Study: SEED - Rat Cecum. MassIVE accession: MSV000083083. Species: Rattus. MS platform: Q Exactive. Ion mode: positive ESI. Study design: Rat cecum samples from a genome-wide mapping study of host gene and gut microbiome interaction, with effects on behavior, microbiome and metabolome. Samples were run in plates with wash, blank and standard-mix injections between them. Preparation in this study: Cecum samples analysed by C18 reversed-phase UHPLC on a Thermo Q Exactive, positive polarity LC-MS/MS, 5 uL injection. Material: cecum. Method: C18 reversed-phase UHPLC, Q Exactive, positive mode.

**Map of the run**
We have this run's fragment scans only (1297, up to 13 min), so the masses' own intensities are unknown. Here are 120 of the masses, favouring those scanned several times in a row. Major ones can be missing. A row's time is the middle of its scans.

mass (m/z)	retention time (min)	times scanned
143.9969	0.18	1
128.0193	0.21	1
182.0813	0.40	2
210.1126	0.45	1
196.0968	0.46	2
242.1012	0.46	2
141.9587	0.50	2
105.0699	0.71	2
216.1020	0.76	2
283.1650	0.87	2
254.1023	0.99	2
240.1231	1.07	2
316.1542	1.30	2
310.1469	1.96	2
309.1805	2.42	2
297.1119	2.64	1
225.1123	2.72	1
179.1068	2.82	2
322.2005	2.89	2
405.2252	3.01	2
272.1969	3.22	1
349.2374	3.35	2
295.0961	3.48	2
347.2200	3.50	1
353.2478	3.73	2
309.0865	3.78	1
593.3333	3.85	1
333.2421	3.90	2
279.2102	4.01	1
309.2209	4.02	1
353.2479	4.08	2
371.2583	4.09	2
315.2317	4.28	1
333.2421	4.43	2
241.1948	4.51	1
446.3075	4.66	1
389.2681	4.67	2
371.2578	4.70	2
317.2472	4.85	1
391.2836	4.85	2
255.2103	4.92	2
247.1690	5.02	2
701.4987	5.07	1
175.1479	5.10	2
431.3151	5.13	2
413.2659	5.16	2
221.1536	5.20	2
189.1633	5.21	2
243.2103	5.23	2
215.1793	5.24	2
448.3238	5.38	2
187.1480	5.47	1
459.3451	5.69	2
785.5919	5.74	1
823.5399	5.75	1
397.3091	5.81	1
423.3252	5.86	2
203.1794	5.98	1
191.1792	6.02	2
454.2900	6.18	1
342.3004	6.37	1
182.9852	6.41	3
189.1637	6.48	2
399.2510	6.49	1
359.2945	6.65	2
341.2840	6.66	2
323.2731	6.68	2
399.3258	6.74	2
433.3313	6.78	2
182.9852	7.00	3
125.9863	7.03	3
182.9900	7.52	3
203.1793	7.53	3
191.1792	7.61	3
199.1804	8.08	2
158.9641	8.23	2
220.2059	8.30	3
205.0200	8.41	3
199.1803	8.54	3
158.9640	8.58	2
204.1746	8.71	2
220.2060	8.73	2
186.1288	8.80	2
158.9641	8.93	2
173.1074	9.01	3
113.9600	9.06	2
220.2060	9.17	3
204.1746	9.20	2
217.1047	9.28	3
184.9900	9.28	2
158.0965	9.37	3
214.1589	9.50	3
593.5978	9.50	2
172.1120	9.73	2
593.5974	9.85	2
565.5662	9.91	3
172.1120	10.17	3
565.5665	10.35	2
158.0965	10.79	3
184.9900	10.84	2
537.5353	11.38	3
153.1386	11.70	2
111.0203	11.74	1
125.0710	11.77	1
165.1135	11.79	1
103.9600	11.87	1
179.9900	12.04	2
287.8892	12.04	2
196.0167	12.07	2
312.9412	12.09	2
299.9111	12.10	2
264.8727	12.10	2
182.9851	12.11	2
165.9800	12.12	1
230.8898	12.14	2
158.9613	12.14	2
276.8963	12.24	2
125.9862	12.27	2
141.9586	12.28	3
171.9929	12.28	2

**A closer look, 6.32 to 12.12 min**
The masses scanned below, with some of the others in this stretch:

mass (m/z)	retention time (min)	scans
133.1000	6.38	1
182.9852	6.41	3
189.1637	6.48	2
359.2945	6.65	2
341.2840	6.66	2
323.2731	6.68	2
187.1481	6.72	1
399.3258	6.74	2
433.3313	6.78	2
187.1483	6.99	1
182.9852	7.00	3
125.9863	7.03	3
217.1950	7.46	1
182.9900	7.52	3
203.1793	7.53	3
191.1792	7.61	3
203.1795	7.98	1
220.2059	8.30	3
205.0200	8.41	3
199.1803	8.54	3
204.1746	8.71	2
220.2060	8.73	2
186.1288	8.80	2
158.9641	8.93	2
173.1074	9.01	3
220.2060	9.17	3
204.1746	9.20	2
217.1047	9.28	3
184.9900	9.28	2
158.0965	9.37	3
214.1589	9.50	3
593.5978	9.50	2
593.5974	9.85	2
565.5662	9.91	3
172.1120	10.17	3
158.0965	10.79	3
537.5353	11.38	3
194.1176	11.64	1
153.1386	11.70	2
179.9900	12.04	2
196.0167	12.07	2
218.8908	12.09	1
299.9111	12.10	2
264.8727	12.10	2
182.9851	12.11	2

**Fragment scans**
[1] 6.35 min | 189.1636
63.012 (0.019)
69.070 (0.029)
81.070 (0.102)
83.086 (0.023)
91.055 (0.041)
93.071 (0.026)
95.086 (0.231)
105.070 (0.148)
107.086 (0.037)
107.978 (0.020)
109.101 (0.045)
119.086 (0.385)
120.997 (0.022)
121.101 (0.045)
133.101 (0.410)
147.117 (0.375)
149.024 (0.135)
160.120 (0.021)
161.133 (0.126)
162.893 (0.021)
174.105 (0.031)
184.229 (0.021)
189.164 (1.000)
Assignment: The ion is C14H21+.
Fragment ions:
  69.070: C5H9+
  81.070: C6H9+
  83.086: C6H11+
  91.055: C7H7+ (C7H14 lost)
  93.071: C7H9+ (C7H12 lost)
  95.086: C7H11+ (C7H10 lost)
  105.070: C8H9+ (C6H12 lost)
  107.086: C8H11+ (C6H10 lost)
  109.101: C8H13+ (C6H8 lost)
  119.086: C9H11+ (C5H10 lost)
  121.101: C9H13+ (C5H8 lost)
  133.101: C10H13+ (C4H8 lost)
  147.117: C11H15+ (C3H6 lost)
  161.133: C12H17+ (C2H4 lost)
  189.164: C14H21+ (precursor)

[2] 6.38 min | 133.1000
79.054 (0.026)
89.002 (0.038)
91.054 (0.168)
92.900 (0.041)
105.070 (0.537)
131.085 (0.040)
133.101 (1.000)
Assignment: Neutral losses: C2H4 to 105.070, C3H6 to 91.054. Low-mass fragments fit 131.085 C10H11+, 105.070 C8H9+, 91.054 C7H7+. Commonly read as 91.054 (benzyl or tropylium), though other structures fit. Formula: undetermined. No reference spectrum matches.

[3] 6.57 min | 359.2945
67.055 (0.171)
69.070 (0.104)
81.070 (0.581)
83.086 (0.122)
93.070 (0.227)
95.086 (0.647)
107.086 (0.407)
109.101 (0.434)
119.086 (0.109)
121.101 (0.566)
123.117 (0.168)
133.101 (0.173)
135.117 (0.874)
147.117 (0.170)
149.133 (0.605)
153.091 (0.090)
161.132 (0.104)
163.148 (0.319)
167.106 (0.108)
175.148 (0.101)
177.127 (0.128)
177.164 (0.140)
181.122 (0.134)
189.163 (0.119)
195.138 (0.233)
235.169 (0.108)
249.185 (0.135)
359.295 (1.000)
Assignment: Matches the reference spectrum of Lithocholic acid. Formula C24H40O3, ion [M+H-H2O]+, structure CC(CCC(=O)O)C1CCC2C3CCC4CC(O)CCC4(C)C3CCC12C. (Lipids and lipid-like molecules > Steroids and steroid derivatives).
Fragment ions:
  67.055: C5H7+
  69.070: C5H9+
  81.070: C6H9+
  83.086: C6H11+
  93.070: C7H9+
  95.086: C7H11+
  107.086: C8H11+
  109.101: C8H13+
  119.086: C9H11+
  121.101: C9H13+
  123.117: C9H15+
  133.101: C10H13+
  135.117: C10H15+
  147.117: C11H15+
  149.133: C11H17+
  153.091: C9H13O2+
  161.132: C12H17+
  163.148: C12H19+
  167.106: C10H15O2+
  175.148: C13H19+
  177.127: C12H17O+
  177.164: C13H21+
  181.122: C11H17O2+
  189.163: C14H21+
  195.138: C12H19O2+
  235.169: C15H23O2+
  249.185: C16H25O2+
  359.295: C24H39O2+ (precursor)

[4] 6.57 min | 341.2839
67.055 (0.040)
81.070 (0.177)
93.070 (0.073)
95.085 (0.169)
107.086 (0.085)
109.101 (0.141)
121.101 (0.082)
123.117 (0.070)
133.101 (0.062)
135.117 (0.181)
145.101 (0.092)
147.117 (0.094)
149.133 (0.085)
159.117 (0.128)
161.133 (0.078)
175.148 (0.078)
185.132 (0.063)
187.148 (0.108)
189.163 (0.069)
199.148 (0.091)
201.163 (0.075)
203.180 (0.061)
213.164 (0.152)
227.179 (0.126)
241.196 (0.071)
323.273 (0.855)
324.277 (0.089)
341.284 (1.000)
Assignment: The ion is C24H37O+. Class: Steroids and steroid derivatives.
Fragment ions:
  67.055: C5H7+
  81.070: C6H9+
  93.070: C7H9+
  95.085: C7H11+
  107.086: C8H11+
  109.101: C8H13+
  121.101: C9H13+
  123.117: C9H15+
  133.101: C10H13+
  135.117: C10H15+
  145.101: C11H13+
  147.117: C11H15+
  149.133: C11H17+
  159.117: C12H15+
  161.133: C12H17+
  175.148: C13H19+
  185.132: C14H17+
  187.148: C14H19+
  189.163: C14H21+
  199.148: C15H19+
  201.163: C15H21+
  203.180: C15H23+
  213.164: C16H21+
  227.179: C17H23+
  241.196: C18H25+
  323.273: C24H35+ (H2O lost)
  341.284: C24H37O+ (precursor)
Ranked candidates:
  0.04 CC(CCC=O)C1CCC2C3CCC4CC(O)CCC4(C)C3=CCC12C as [M+H-H2O]+
  0.03 CC(=O)CCCC1CCC2C3CC=C4CC(O)CCC4(C)C3CCC12C as [M+H-H2O]+
  0.03 Lithocholic acid, CC(CCC(=O)O)C1CCC2C3CCC4CC(O)CCC4(C)C3CCC12C as [M+H-2H2O]+
  0.90 not listed

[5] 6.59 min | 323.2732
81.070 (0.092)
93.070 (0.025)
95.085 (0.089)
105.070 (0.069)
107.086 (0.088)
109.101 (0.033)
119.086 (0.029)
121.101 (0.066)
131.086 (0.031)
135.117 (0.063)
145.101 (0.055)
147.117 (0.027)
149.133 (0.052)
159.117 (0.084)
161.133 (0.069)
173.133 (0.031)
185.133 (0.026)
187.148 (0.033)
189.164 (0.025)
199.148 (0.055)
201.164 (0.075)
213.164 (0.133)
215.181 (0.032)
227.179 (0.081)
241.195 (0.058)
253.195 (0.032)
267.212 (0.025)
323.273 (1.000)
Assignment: The ion is C24H35+.
Fragment ions:
  81.070: C6H9+
  93.070: C7H9+
  95.085: C7H11+
  105.070: C8H9+
  107.086: C8H11+
  109.101: C8H13+
  119.086: C9H11+
  121.101: C9H13+
  131.086: C10H11+
  135.117: C10H15+
  145.101: C11H13+
  147.117: C11H15+
  149.133: C11H17+
  159.117: C12H15+
  161.133: C12H17+
  173.133: C13H17+
  185.133: C14H17+
  187.148: C14H19+
  189.164: C14H21+
  199.148: C15H19+
  201.164: C15H21+
  213.164: C16H21+
  227.179: C17H23+ (C7H12 lost)
  241.195: C18H25+ (C6H10 lost)
  253.195: C19H25+ (C5H10 lost)
  267.212: C20H27+ (C4H8 lost)
  323.273: C24H35+ (precursor)

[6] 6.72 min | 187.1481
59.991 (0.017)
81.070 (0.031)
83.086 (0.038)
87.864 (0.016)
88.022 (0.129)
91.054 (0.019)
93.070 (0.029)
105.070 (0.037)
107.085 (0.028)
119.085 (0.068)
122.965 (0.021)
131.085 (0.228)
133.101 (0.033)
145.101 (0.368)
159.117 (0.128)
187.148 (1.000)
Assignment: The ion is C14H19+.
Fragment ions:
  81.070: C6H9+
  83.086: C6H11+
  91.054: C7H7+ (C7H12 lost)
  93.070: C7H9+ (C7H10 lost)
  105.070: C8H9+ (C6H10 lost)
  107.085: C8H11+ (C6H8 lost)
  119.085: C9H11+ (C5H8 lost)
  131.085: C10H11+ (C4H8 lost)
  133.101: C10H13+ (C4H6 lost)
  145.101: C11H13+ (C3H6 lost)
  159.117: C12H15+ (C2H4 lost)
  187.148: C14H19+ (precursor)

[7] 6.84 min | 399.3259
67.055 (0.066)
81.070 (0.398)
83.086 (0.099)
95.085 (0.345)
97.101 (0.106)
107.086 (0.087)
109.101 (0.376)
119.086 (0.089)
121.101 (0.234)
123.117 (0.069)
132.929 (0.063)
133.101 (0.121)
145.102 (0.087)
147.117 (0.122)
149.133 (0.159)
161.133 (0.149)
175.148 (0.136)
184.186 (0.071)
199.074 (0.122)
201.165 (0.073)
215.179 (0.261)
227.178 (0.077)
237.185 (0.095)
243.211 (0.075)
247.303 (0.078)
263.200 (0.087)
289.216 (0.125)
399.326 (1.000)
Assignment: The ion is C27H43O2+. Class: Steroids and steroid derivatives.
Fragment ions:
  67.055: C5H7+
  81.070: C6H9+
  83.086: C6H11+
  95.085: C7H11+
  97.101: C7H13+
  107.086: C8H11+
  109.101: C8H13+
  119.086: C9H11+
  121.101: C9H13+
  123.117: C9H15+
  133.101: C10H13+
  145.102: C11H13+
  147.117: C11H15+
  149.133: C11H17+
  161.133: C12H17+
  175.148: C13H19+
  215.179: C16H23+
  237.185: C15H25O2+
  243.211: C18H27+
  263.200: C17H27O2+
  289.216: C19H29O2+
  399.326: C27H43O2+ (precursor)
Ranked candidates for C27H46O4 [M+H-2H2O]+:
  0.06 3beta,12alpha-Dihydroxy-5beta-cholestan-26-oic acid, CC(CCCC(C)C1CCC2C3CCC4CC(O)CCC4(C)C3CC(O)C12C)C(=O)O
  0.05 3beta,7beta-Dihydroxy-5beta-cholestan-26-oic acid, CC(CCCC(C)C1CCC2C3C(O)CC4CC(O)CCC4(C)C3CCC12C)C(=O)O
  0.04 CCC1C(O)C2C3CCC(C(C)CCCC(=O)O)C3C(C)CC2C2(C)CCC(O)CC12
  0.04 Bile acid, CCC1C(O)C2C3CCC(C(C)CC(C)C(=O)O)C3(C)CCC2C2(C)CCC(O)CC12
  0.81 not listed

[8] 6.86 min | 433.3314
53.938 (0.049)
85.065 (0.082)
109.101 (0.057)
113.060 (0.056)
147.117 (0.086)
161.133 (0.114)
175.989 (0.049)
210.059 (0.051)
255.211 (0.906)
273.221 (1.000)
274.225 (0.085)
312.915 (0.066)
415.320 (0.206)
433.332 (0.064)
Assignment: The ion is C27H45O4+.
Fragment ions:
  85.065: C5H9O+
  109.101: C8H13+
  113.060: C6H9O2+
  147.117: C11H15+
  161.133: C12H17+
  255.211: C19H27+
  273.221: C19H29O+
  415.320: C27H43O3+ (H2O lost)
  433.332: C27H45O4+ (precursor)

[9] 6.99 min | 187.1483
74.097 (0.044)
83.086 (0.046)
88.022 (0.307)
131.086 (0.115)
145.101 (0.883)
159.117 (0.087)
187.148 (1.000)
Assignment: The ion is C14H19+.
Fragment ions:
  83.086: C6H11+
  131.086: C10H11+ (C4H8 lost)
  145.101: C11H13+ (C3H6 lost)
  159.117: C12H15+ (C2H4 lost)
  187.148: C14H19+ (precursor)

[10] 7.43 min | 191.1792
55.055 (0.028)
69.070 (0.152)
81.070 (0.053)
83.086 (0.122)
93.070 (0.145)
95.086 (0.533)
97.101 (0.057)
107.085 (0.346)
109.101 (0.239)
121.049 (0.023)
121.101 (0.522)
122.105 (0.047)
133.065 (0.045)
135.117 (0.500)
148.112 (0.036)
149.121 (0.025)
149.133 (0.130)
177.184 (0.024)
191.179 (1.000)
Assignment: The ion is C14H23+.
Fragment ions:
  55.055: C4H7+
  69.070: C5H9+
  81.070: C6H9+
  83.086: C6H11+
  93.070: C7H9+ (C7H14 lost)
  95.086: C7H11+ (C7H12 lost)
  97.101: C7H13+ (C7H10 lost)
  107.085: C8H11+ (C6H12 lost)
  109.101: C8H13+ (C6H10 lost)
  121.101: C9H13+ (C5H10 lost)
  135.117: C10H15+ (C4H8 lost)
  149.133: C11H17+ (C3H6 lost)
  191.179: C14H23+ (precursor)

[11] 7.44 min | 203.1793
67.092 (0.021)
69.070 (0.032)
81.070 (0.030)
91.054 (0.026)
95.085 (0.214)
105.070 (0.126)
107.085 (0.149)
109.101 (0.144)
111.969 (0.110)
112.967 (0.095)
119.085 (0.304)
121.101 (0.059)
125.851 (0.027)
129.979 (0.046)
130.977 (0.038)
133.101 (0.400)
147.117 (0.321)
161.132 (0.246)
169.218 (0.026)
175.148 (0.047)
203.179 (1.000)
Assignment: The ion is C15H23+.
Fragment ions:
  69.070: C5H9+
  81.070: C6H9+
  91.054: C7H7+
  95.085: C7H11+
  105.070: C8H9+ (C7H14 lost)
  107.085: C8H11+ (C7H12 lost)
  109.101: C8H13+ (C7H10 lost)
  119.085: C9H11+ (C6H12 lost)
  121.101: C9H13+ (C6H10 lost)
  133.101: C10H13+ (C5H10 lost)
  147.117: C11H15+ (C4H8 lost)
  161.132: C12H17+ (C3H6 lost)
  175.148: C13H19+ (C2H4 lost)
  203.179: C15H23+ (precursor)

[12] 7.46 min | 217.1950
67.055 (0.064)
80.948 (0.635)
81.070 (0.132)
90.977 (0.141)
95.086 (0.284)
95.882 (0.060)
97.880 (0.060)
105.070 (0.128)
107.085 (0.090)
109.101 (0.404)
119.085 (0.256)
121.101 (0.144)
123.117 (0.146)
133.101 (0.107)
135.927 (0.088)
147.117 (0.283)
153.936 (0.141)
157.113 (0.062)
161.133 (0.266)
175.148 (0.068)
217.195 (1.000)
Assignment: The ion is C16H25+.
Fragment ions:
  67.055: C5H7+
  81.070: C6H9+
  95.086: C7H11+
  105.070: C8H9+
  107.085: C8H11+
  109.101: C8H13+
  119.085: C9H11+ (C7H14 lost)
  121.101: C9H13+ (C7H12 lost)
  123.117: C9H15+ (C7H10 lost)
  133.101: C10H13+ (C6H12 lost)
  147.117: C11H15+ (C5H10 lost)
  161.133: C12H17+ (C4H8 lost)
  175.148: C13H19+ (C3H6 lost)
  217.195: C16H25+ (precursor)

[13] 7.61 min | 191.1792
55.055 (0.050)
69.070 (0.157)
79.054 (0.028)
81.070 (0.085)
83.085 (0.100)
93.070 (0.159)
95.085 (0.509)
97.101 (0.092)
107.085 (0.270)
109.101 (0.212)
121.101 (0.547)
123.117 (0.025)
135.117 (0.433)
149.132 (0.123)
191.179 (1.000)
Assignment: The ion is C14H23+.
Fragment ions:
  55.055: C4H7+
  69.070: C5H9+
  79.054: C6H7+
  81.070: C6H9+
  83.085: C6H11+
  93.070: C7H9+ (C7H14 lost)
  95.085: C7H11+ (C7H12 lost)
  97.101: C7H13+ (C7H10 lost)
  107.085: C8H11+ (C6H12 lost)
  109.101: C8H13+ (C6H10 lost)
  121.101: C9H13+ (C5H10 lost)
  123.117: C9H15+ (C5H8 lost)
  135.117: C10H15+ (C4H8 lost)
  149.132: C11H17+ (C3H6 lost)
  191.179: C14H23+ (precursor)

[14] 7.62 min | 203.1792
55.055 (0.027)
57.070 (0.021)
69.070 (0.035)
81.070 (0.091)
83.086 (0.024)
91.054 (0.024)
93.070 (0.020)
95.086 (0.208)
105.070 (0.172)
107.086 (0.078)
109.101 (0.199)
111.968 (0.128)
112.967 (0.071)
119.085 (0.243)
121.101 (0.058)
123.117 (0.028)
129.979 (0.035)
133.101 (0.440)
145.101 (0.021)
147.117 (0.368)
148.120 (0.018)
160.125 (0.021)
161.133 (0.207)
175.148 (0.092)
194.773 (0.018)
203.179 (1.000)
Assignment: The ion is C15H23+.
Fragment ions:
  55.055: C4H7+
  57.070: C4H9+
  69.070: C5H9+
  81.070: C6H9+
  83.086: C6H11+
  91.054: C7H7+
  93.070: C7H9+
  95.086: C7H11+
  105.070: C8H9+ (C7H14 lost)
  107.086: C8H11+ (C7H12 lost)
  109.101: C8H13+ (C7H10 lost)
  119.085: C9H11+ (C6H12 lost)
  121.101: C9H13+ (C6H10 lost)
  123.117: C9H15+ (C6H8 lost)
  133.101: C10H13+ (C5H10 lost)
  145.101: C11H13+ (C4H10 lost)
  147.117: C11H15+ (C4H8 lost)
  161.133: C12H17+ (C3H6 lost)
  175.148: C13H19+ (C2H4 lost)
  203.179: C15H23+ (precursor)

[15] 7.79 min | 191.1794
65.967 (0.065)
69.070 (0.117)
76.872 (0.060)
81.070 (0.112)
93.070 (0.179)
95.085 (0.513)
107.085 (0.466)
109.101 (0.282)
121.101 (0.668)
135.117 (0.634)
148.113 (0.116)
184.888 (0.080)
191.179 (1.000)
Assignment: The ion is C14H23+.
Fragment ions:
  69.070: C5H9+
  81.070: C6H9+
  93.070: C7H9+ (C7H14 lost)
  95.085: C7H11+ (C7H12 lost)
  107.085: C8H11+ (C6H12 lost)
  109.101: C8H13+ (C6H10 lost)
  121.101: C9H13+ (C5H10 lost)
  135.117: C10H15+ (C4H8 lost)
  191.179: C14H23+ (precursor)

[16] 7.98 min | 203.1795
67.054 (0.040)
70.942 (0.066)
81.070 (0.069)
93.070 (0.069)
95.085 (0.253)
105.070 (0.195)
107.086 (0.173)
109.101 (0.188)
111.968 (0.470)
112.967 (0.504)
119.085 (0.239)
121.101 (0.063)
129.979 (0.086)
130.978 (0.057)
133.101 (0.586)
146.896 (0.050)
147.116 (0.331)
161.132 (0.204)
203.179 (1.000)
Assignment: The ion is C15H23+.
Fragment ions:
  67.054: C5H7+
  81.070: C6H9+
  93.070: C7H9+
  95.085: C7H11+
  105.070: C8H9+ (C7H14 lost)
  107.086: C8H11+ (C7H12 lost)
  109.101: C8H13+ (C7H10 lost)
  119.085: C9H11+ (C6H12 lost)
  121.101: C9H13+ (C6H10 lost)
  133.101: C10H13+ (C5H10 lost)
  147.116: C11H15+ (C4H8 lost)
  161.132: C12H17+ (C3H6 lost)
  203.179: C15H23+ (precursor)

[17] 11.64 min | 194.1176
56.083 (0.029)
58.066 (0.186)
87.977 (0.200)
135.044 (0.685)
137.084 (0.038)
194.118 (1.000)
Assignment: Likely formula C11H15NO2 ([M+H]+, ion C11H16NO2+).
Fragment ions:
  58.066: C3H8N+
  135.044: C8H7O2+ (C3H9N lost)
  194.118: C11H16NO2+ (precursor)
Ranked candidates for C11H15NO2 [M+H]+:
  0.10 1,3-Benzodioxolylbutanamine, CCC(N)Cc1ccc2c(c1)OCO2
  0.04 CNC(C)Cc1cccc(C(=O)O)c1 (in silico)
  0.86 not listed

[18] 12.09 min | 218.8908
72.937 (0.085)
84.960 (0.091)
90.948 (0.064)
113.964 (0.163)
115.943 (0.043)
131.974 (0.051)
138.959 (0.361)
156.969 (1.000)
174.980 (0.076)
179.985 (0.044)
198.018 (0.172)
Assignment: Likely inorganic or metal-containing ion.

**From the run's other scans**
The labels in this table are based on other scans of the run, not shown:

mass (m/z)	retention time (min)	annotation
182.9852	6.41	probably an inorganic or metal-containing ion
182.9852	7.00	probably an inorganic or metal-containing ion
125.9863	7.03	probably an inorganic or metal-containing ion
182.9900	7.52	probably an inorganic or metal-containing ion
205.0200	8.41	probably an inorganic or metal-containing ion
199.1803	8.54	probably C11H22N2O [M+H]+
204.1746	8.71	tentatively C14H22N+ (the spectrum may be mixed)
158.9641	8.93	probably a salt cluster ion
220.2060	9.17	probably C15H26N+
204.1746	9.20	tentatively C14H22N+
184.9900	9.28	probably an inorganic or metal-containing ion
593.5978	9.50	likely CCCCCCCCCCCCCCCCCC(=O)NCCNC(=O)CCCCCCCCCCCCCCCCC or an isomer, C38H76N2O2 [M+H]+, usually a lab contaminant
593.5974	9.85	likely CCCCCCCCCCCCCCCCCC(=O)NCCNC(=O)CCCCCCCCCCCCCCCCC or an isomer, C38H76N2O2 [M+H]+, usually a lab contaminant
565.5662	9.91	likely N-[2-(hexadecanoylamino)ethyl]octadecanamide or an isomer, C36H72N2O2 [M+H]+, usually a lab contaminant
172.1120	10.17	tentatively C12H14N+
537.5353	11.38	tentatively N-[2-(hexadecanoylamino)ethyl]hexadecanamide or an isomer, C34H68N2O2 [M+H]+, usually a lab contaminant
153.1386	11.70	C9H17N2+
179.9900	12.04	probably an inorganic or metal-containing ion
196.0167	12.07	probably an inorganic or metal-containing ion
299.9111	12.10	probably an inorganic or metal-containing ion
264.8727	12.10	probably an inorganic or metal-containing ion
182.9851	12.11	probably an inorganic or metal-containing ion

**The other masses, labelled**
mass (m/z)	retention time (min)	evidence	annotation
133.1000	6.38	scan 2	unknown
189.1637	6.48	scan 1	C14H21+
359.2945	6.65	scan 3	putatively Lithocholic acid, C24H40O3 [M+H-H2O]+
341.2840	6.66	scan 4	C24H37O+
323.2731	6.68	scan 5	C24H35+
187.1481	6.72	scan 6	C14H19+
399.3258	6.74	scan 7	C27H43O2+
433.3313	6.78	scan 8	C27H45O4+
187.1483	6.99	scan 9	C14H19+
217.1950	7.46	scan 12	C16H25+
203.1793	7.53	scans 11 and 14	C15H23+
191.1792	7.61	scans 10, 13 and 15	C14H23+
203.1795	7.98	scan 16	C15H23+
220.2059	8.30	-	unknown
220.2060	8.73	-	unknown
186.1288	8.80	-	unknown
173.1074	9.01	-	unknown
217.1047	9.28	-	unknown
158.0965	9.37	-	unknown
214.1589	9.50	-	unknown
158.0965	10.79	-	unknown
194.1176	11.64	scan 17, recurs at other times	probably C11H15NO2 [M+H]+ (perhaps background, or a peak's tail)
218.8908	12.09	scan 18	probably an inorganic or metal-containing ion